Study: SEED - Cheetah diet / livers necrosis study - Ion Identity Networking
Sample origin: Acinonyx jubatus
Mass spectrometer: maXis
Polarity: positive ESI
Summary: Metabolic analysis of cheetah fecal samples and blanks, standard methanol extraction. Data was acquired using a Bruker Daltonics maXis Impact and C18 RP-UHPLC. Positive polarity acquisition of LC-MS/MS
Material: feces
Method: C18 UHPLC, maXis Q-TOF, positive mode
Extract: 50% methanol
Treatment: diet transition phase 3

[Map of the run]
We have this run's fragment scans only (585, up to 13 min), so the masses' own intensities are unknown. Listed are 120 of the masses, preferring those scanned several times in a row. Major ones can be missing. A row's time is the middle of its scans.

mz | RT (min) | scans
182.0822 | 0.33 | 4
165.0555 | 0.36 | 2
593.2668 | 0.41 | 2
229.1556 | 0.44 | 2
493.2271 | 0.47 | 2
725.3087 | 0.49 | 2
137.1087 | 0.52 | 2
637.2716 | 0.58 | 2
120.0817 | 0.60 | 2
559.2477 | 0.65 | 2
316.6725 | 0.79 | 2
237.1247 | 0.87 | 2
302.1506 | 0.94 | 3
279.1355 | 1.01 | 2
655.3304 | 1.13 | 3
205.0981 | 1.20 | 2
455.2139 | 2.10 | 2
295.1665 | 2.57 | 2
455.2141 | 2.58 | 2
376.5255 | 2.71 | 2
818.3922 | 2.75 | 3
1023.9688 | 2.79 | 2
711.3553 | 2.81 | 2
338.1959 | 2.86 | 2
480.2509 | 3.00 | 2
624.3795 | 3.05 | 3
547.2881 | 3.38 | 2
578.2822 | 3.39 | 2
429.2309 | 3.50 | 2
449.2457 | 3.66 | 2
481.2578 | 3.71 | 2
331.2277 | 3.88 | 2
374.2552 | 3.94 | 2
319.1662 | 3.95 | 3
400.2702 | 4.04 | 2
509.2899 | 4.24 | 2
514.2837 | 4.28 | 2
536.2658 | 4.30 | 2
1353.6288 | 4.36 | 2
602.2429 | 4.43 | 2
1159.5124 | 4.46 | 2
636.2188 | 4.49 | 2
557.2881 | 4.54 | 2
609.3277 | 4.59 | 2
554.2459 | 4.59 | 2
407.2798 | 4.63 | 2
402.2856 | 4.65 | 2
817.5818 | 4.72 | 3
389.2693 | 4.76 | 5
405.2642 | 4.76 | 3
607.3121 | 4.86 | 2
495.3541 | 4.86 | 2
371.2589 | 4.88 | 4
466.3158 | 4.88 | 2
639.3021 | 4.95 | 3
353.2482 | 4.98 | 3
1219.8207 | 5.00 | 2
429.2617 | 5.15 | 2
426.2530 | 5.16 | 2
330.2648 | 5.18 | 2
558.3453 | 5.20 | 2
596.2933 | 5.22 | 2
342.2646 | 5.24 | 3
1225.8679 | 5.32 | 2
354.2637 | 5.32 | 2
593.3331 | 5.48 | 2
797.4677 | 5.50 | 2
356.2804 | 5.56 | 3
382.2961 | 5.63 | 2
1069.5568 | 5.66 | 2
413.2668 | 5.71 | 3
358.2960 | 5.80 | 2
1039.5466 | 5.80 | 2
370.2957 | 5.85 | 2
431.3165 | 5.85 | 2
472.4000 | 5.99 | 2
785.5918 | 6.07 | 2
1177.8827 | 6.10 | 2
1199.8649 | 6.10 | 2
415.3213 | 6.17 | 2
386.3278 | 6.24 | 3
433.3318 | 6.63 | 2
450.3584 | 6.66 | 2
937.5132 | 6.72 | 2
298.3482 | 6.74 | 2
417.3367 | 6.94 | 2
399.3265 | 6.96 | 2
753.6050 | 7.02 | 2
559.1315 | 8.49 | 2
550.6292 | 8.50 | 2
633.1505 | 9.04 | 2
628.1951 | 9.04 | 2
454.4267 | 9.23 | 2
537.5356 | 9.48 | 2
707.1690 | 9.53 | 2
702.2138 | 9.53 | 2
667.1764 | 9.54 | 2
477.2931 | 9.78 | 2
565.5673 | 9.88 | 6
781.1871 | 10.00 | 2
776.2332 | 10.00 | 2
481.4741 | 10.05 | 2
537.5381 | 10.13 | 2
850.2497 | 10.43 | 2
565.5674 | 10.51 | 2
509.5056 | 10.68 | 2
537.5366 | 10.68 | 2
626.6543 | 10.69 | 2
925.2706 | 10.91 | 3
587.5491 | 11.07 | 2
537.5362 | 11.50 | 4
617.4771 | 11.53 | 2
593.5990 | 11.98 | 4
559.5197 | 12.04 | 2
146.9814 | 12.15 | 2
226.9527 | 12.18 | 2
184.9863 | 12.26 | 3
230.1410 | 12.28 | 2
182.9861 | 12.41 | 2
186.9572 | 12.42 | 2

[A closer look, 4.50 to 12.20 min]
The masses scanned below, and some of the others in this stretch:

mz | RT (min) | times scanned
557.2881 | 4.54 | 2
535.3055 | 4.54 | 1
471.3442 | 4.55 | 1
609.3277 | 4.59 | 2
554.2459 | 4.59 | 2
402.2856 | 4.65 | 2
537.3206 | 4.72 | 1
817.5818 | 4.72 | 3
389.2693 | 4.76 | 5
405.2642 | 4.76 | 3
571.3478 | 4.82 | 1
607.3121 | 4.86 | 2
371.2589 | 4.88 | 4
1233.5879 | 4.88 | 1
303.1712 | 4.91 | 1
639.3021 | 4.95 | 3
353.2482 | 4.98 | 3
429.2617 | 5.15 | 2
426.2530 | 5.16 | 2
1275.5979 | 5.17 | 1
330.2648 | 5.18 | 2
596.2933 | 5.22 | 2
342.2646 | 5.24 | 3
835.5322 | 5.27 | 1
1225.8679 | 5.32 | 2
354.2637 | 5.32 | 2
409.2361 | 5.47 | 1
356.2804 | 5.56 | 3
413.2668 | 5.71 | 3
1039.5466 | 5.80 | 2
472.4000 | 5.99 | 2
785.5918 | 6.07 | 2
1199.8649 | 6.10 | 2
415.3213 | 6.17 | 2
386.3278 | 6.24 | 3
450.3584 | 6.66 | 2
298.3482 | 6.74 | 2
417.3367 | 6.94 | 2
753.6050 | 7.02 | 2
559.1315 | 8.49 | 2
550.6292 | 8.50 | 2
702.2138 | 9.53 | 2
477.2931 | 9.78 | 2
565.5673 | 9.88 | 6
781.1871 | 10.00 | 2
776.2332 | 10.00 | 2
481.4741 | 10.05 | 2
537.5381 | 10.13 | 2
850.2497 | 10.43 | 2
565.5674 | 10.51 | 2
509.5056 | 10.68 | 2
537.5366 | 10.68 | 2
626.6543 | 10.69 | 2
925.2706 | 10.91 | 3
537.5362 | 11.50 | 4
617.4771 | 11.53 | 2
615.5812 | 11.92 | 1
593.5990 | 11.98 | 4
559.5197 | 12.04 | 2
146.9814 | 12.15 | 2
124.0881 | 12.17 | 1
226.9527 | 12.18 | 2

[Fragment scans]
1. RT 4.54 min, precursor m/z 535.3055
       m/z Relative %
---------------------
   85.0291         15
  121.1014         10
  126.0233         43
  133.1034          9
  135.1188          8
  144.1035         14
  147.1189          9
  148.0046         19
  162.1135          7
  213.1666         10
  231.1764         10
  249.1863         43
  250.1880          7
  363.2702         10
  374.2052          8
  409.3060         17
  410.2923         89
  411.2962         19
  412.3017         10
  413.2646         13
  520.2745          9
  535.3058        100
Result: Tentative composition C25H47N2O8S+. (p = 0.64).
Peak assignments: 535.3058 C25H47N2O8S+ precursor | 413.2646 C21H37N2O6+ | 410.2923 C23H40NO5+ | 363.2702 C18H39N2O3S+ | 249.1863 C16H25O2+ | 231.1764 C16H23O+ | 162.1135 C7H16NO3+ | 144.1035 C7H14NO2+ | 126.0233 C2H8NO3S+ | 121.1014 C9H13+ | 85.0291 C4H5O2+
Chance of each structure for C25H46N2O8S [M+H]+: C[N+](C)(C)CC(CC(=O)[O-])OC(=O)CCCCCCCC=CCCCCCC(=O)NCCS(=O)(=O)O (in silico) 0.22 | something else 0.78

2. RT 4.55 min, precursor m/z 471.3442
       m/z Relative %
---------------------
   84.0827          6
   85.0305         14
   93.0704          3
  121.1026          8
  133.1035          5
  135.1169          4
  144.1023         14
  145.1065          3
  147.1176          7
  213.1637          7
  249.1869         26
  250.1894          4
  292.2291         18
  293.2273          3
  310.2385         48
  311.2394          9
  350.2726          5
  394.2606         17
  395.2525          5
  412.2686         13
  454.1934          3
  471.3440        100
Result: Tentative composition C25H47N2O6+. (p = 0.65).
Peak assignments: 471.3440 C25H47N2O6+ precursor | 394.2606 C22H36NO5+ | 350.2726 C21H36NO3+ | 310.2385 C18H32NO3+ | 293.2273 C22H29+ | 292.2291 C18H30NO2+ | 249.1869 C16H25O2+ | 147.1176 C11H15+ | 144.1023 C7H14NO2+ | 135.1169 C10H15+ | 121.1026 C9H13+ | 93.0704 C7H9+

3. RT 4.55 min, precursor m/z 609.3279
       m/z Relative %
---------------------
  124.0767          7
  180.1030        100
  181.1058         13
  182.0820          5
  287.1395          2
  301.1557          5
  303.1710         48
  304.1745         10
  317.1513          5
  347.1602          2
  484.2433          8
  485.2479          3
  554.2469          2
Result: Ion C33H45N4O7+, likely [M+H]+ of C33H44N4O7; structure open. (p = 0.87). Likely class: Tetrapyrroles and derivatives.
Peak assignments: 317.1513 C17H21N2O4+ | 303.1710 C17H23N2O3+ | 301.1557 C17H21N2O3+ | 182.0820 C9H12NO3+ | 180.1030 C10H14NO2+ | 124.0767 C7H10NO+

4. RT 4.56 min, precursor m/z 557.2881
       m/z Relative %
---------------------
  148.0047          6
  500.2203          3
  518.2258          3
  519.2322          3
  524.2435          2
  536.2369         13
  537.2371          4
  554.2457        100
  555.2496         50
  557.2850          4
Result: Tentative composition C25H46N2NaO8S+. Another ion of the same compound would help confirm this. Much of the strong signal is not assigned to this ion.

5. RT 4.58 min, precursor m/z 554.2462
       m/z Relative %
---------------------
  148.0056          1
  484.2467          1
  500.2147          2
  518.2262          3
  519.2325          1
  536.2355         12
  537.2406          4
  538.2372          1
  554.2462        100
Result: Losses from the precursor: 2 H2O to 518.2262, 3 H2O to 500.2147. Formula candidates: C27H42NO7P2+ 0.14. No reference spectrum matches.

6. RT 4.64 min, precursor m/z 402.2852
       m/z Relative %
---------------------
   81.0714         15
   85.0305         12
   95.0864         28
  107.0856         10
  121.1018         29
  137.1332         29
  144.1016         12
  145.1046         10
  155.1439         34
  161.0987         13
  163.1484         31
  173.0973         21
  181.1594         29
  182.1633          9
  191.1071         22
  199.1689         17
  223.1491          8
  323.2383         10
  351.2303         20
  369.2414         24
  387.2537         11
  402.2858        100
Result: Composition C21H40NO6+; not identified further. This scan alone may not settle the call. (p = 0.93).
Peak assignments: 402.2858 C21H40NO6+ precursor | 191.1071 C12H15O2+ | 181.1594 C12H21O+ | 173.0973 C12H13O+ | 163.1484 C12H19+ | 155.1439 C10H19O+ | 137.1332 C10H17+ | 121.1018 C9H13+ | 107.0856 C8H11+ | 95.0864 C7H11+

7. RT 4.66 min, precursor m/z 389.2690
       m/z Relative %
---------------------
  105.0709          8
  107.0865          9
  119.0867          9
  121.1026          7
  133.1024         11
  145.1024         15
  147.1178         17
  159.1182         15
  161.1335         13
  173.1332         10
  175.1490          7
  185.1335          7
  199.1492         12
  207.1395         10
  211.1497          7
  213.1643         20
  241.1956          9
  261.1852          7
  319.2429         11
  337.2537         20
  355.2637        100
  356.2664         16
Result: Composition C24H37O4+; not identified further.

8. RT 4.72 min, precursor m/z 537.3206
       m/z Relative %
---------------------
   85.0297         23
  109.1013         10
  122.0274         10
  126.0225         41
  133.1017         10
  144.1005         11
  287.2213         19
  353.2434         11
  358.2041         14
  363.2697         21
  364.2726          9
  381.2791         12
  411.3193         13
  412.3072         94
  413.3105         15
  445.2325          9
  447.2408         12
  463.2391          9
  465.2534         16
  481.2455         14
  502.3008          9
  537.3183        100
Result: By mass alone: 133.1017 C10H13+, 109.1013 C8H13+, 85.0297 C4H5O2+. Formula: undetermined. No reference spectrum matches.

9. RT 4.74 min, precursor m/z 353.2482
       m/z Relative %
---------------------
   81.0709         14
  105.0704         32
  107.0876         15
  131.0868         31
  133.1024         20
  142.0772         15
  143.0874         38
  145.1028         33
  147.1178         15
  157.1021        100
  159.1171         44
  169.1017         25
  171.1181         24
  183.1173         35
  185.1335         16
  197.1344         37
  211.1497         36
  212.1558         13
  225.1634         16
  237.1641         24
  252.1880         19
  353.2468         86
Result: By mass alone: 171.1181 C13H15+, 169.1017 C13H13+, 159.1171 C12H15+, 157.1021 C12H13+, 147.1178 C11H15+, 145.1028 C11H13+, 143.0874 C11H11+, 133.1024 C10H13+, 131.0868 C10H11+, 105.0704 C8H9+, 81.0709 C6H9+. Formula: undetermined. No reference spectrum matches.

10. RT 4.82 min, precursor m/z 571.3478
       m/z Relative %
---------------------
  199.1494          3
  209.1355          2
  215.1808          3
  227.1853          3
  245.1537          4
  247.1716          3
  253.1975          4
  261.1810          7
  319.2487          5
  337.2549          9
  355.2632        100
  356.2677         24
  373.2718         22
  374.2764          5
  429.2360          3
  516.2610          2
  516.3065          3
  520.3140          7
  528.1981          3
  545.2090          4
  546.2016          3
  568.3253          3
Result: Composition C30H51O10+; not identified further. Much of the strong signal is not assigned to this ion.

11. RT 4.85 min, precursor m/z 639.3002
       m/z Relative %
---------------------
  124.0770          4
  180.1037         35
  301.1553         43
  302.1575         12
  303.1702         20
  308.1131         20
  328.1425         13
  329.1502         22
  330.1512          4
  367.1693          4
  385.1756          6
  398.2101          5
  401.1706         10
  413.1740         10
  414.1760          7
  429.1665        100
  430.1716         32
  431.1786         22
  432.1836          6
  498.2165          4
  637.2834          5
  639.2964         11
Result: Tentative composition C33H43N4O9+. (p = 0.65).
Peak assignments: 498.2165 C27H32NO8+ | 431.1786 C17H27N4O9+ | 413.1740 C22H25N2O6+ | 398.2101 C22H28N3O4+ | 329.1502 C18H21N2O4+ | 328.1425 C15H22NO7+ | 301.1553 C17H21N2O3+ | 180.1037 C10H14NO2+ | 124.0770 C7H10NO+

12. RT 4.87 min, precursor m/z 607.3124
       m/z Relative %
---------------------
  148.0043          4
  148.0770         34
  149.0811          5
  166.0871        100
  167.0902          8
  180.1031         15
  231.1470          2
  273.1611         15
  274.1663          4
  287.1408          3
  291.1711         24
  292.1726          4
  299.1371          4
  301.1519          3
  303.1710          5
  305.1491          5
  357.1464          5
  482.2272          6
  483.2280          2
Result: Ion C33H43N4O7+, likely [M+H]+ of C33H42N4O7; structure open. (p = 0.72). Likely class: Tetrapyrroles and derivatives.
Peak assignments: 357.1464 C19H21N2O5+ | 303.1710 C17H23N2O3+ | 291.1711 C16H23N2O3+ | 273.1611 C16H21N2O2+ | 180.1031 C10H14NO2+ | 166.0871 C9H12NO2+ | 148.0770 C9H10NO+

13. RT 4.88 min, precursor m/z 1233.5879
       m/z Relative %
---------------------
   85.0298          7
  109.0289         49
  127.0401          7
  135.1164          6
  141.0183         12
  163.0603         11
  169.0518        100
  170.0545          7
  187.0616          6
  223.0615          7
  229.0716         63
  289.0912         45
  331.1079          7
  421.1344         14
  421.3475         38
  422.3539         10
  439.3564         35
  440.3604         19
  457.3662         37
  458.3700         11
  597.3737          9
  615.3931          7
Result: By mass alone: 127.0401 C6H7O3+, 85.0298 C4H5O2+. Formula: undetermined. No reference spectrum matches.

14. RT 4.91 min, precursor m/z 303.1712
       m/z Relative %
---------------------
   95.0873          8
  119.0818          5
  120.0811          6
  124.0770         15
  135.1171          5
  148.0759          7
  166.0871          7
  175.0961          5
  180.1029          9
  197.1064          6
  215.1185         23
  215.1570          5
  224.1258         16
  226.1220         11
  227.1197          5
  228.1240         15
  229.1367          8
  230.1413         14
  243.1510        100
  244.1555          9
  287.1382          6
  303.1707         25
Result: Tentatively CCC1=C(C)C(=O)NC1=Cc1[nH]c(C)c(CCC(=O)O)c1C or a related isomer (C17H22N2O3, [M+H]+). (p = 0.51). Likely class: Tetrapyrroles and derivatives.
Peak assignments: 303.1707 C17H23N2O3+ precursor | 243.1510 C15H19N2O+ | 230.1413 C14H18N2O+• | 227.1197 C14H15N2O+ | 215.1570 C14H19N2+ | 215.1185 C13H15N2O+ | 180.1029 C10H14NO2+ | 166.0871 C9H12NO2+ | 148.0759 C9H10NO+ | 135.1171 C10H15+ | 124.0770 C7H10NO+ | 120.0811 C8H10N+ | 119.0818 C4H11N2O2+
Chance of each structure for C17H22N2O3 [M+H]+: CCC1=C(C)C(=O)NC1=Cc1[nH]c(C)c(CCC(=O)O)c1C 0.10 | CCC1=C(CC)C(=Cc2[nH]cc(CCC(=O)O)c2C)NC1=O 0.04 | CCC1=C(C)C(=O)NC1=Cc1cc(C)c(CCCC(=O)O)[nH]1 0.03 | something else 0.83

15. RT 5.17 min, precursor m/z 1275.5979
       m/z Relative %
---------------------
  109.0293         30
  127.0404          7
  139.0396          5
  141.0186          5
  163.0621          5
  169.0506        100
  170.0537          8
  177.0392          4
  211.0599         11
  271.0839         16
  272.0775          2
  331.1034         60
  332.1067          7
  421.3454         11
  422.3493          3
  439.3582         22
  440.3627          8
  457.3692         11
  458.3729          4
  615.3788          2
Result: [M+H]+ of C61H94O28; probably Soyasaponin Af, CC(=O)OCC1OC(OC2C(O)COC(OC3C(O)C(C)(C)CC4C5=CCC6C7(C)CCC(OC8OC(C(=O)O)C(O)C(O)C8OC8OC(CO)C(O)C(O)C8O)C(C)(CO)C7CCC6(C)C5(C)CCC43C)C2O)C(OC(C)=O)C(OC(C)=O)C1OC(C)=O or a near isomer. (p = 0.78). Likely class: Organooxygen compounds.
Peak assignments: 457.3692 C30H49O3+ | 439.3582 C30H47O2+ | 331.1034 C14H19O9+ | 271.0839 C12H15O7+ | 169.0506 C8H9O4+ | 141.0186 C6H5O4+ | 139.0396 C7H7O3+ | 127.0404 C6H7O3+ | 109.0293 C6H5O2+

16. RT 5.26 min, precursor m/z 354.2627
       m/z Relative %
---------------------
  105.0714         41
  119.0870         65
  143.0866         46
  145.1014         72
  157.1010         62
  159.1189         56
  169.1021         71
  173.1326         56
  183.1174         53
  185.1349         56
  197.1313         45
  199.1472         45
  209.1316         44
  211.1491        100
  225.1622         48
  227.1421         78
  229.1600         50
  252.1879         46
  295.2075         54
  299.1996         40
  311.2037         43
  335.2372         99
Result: Composition C20H36NO4+; not identified further. This scan alone may not settle the call.

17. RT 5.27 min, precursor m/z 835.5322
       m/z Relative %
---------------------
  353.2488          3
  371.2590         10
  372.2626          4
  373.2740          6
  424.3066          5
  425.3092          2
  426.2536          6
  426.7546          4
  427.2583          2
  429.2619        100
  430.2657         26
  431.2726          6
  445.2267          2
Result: Tentative composition C48H76NaO10+. (p = 0.85) Likely class: Steroids and steroid derivatives.

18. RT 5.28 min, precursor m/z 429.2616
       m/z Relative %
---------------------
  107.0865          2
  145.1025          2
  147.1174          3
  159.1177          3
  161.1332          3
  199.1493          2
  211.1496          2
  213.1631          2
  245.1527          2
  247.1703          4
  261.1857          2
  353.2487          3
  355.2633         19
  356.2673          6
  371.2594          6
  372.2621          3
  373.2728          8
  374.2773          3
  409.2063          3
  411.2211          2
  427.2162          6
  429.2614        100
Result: Tentatively 3-Dehydrocholic acid, CC(CCC(=O)O)C1CCC2C3C(O)CC4CC(=O)CCC4(C)C3CC(O)C12C or a related isomer (C24H38O5, [M+Na]+). (p = 0.65). Likely class: Steroids and steroid derivatives.
Peak assignments: 429.2614 C24H38NaO5+ precursor | 373.2728 C22H38NaO3+ | 355.2633 C22H36NaO2+ | 247.1703 C16H23O2+ | 245.1527 C14H22NaO2+ | 211.1496 C16H19+ | 199.1493 C15H19+ | 161.1332 C12H17+ | 159.1177 C12H15+ | 147.1174 C11H15+ | 145.1025 C11H13+ | 107.0865 C8H11+
Chance of each structure for C24H38O5 [M+Na]+: 3-Dehydrocholic acid, CC(CCC(=O)O)C1CCC2C3C(O)CC4CC(=O)CCC4(C)C3CC(O)C12C 0.40 | CC(CCC(=O)O)C1CCC2C3CCC4CC(O)CC(=O)C4(C)C3CC(O)C12C 0.04 | CC(CCC(=O)O)C1CC(O)C2=C3CCC4CC(O)CCC4(C)C3CC(O)C21C 0.03 | something else 0.53

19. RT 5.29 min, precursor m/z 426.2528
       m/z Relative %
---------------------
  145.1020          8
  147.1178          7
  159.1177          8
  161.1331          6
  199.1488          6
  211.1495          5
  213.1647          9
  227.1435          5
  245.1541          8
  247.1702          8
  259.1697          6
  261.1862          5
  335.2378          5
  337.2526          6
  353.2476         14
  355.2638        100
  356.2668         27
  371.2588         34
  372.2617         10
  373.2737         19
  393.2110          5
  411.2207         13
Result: By mass alone: 161.1331 C12H17+, 159.1177 C12H15+, 147.1178 C11H15+, 145.1020 C11H13+. Formula: undetermined. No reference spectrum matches.

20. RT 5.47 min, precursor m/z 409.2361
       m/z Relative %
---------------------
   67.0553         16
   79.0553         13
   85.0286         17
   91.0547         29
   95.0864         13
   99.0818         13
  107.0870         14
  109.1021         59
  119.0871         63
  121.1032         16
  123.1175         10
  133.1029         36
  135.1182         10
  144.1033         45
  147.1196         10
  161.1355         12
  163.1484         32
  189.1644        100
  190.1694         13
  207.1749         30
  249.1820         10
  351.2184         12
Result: Composition C24H34NaO4+; not identified further. This scan alone may not settle the call. (p = 0.90).
Peak assignments: 207.1749 C14H23O+ | 189.1644 C14H21+ | 163.1484 C12H19+ | 135.1182 C10H15+ | 133.1029 C10H13+ | 123.1175 C9H15+ | 119.0871 C9H11+ | 109.1021 C8H13+ | 107.0870 C8H11+ | 99.0818 C6H11O+ | 95.0864 C7H11+ | 91.0547 C7H7+ | 85.0286 C4H5O2+ | 79.0553 C6H7+ | 67.0553 C5H7+
Chance of each structure for C24H34O4 [M+Na]+: Bufalin, CC12CCC(O)CC1CCC1C2CCC2(C)C(c3ccc(=O)oc3)CCC12O 0.29 | something else 0.71

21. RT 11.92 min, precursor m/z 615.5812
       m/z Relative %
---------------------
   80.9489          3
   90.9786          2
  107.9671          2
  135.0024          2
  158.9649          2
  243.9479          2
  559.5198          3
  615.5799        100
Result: Composition C38H76N2NaO2+; not identified further. Another ion of the same compound would help confirm this.

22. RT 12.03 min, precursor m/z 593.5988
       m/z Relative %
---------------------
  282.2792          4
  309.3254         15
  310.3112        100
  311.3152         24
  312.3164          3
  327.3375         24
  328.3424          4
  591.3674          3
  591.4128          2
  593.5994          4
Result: Tentative composition C38H77N2O2+. This spectrum alone may not be enough to confirm it. (p = 0.79).
Peak assignments: 593.5994 C38H77N2O2+ precursor | 327.3375 C20H43N2O+ | 310.3112 C20H40NO+
Chance of each structure for C38H76N2O2 [M+H]+: CCCCCCCCCCCCCCCCCC(=O)NCCNC(=O)CCCCCCCCCCCCCCCCC 0.52 | N-(2-aminoethyl)-N-octadecanoyloctadecanamide, CCCCCCCCCCCCCCCCCC(=O)N(CCN)C(=O)CCCCCCCCCCCCCCCCC 0.03 | something else 0.45

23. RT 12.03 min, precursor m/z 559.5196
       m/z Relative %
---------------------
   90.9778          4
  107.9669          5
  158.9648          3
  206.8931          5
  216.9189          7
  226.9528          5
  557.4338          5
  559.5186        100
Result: Reads as inorganic or metal-containing ion. This scan alone may not settle the call. (p = 0.78)

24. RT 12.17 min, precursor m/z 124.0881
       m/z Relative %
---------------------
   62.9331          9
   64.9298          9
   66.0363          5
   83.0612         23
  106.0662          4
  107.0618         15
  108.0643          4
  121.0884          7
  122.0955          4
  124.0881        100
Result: Composition C6H10N3+; not identified further.

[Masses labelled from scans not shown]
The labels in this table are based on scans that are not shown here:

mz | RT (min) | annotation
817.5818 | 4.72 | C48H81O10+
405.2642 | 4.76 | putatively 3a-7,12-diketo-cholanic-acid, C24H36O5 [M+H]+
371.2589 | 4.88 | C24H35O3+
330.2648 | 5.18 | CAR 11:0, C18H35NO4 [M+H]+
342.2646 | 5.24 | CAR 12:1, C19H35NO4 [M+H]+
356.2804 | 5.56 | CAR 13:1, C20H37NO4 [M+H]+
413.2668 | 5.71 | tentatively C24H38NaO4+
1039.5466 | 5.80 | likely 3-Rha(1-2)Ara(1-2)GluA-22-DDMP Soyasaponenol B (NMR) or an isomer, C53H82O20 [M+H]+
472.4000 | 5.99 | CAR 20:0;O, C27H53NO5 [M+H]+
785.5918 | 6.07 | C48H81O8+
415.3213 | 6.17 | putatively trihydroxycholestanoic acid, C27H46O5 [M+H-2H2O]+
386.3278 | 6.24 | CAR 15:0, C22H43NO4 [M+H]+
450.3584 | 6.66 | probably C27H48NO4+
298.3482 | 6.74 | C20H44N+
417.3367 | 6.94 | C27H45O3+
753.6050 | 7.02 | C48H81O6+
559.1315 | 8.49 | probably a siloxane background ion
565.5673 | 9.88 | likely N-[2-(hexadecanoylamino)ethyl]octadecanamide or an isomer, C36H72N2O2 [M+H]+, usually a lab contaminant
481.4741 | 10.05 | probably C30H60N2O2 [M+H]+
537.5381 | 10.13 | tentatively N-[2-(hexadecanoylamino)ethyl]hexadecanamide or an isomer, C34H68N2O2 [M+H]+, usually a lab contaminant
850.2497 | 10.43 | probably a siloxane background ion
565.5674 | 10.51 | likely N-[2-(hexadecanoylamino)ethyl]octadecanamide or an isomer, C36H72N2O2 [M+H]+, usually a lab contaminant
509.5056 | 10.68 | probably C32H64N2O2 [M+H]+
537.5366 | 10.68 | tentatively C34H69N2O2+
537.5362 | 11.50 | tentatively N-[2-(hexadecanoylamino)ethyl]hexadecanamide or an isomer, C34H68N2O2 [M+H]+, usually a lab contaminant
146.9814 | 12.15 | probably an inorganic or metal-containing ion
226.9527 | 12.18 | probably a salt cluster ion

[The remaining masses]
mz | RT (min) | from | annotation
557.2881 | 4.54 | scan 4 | tentatively C25H46N2NaO8S+ (the spectrum may be mixed)
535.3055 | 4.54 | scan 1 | tentatively C25H47N2O8S+
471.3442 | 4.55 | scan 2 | tentatively C25H47N2O6+
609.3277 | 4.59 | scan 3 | probably C33H44N4O7 [M+H]+
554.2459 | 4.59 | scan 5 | no label
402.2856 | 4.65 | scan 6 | probably C21H40NO6+
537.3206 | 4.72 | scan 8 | no label
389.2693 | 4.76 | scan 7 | probably C24H37O4+
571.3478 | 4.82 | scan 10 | probably C30H51O10+ (the spectrum may be mixed)
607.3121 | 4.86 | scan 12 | probably C33H42N4O7 [M+H]+
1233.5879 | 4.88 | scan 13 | no label
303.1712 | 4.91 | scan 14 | tentatively CCC1=C(C)C(=O)NC1=Cc1[nH]c(C)c(CCC(=O)O)c1C or an isomer, C17H22N2O3 [M+H]+
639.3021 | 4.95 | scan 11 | tentatively C33H43N4O9+
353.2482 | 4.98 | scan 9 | no label
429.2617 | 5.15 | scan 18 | tentatively 3-Dehydrocholic acid or an isomer, C24H38O5 [M+Na]+
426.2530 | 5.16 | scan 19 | no label
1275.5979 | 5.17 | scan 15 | likely Soyasaponin Af or an isomer, C61H94O28 [M+H]+
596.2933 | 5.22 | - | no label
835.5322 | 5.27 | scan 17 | tentatively C48H76NaO10+
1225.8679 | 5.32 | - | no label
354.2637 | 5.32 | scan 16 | probably C20H36NO4+
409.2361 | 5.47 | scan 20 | probably C24H34NaO4+
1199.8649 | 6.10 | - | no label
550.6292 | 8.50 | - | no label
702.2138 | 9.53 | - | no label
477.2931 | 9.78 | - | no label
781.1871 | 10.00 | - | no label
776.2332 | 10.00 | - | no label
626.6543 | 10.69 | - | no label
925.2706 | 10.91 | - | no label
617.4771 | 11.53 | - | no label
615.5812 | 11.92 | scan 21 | probably C38H76N2NaO2+
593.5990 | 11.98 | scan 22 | tentatively C38H77N2O2+
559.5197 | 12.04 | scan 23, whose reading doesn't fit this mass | no label
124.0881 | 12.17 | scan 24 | probably C6H10N3+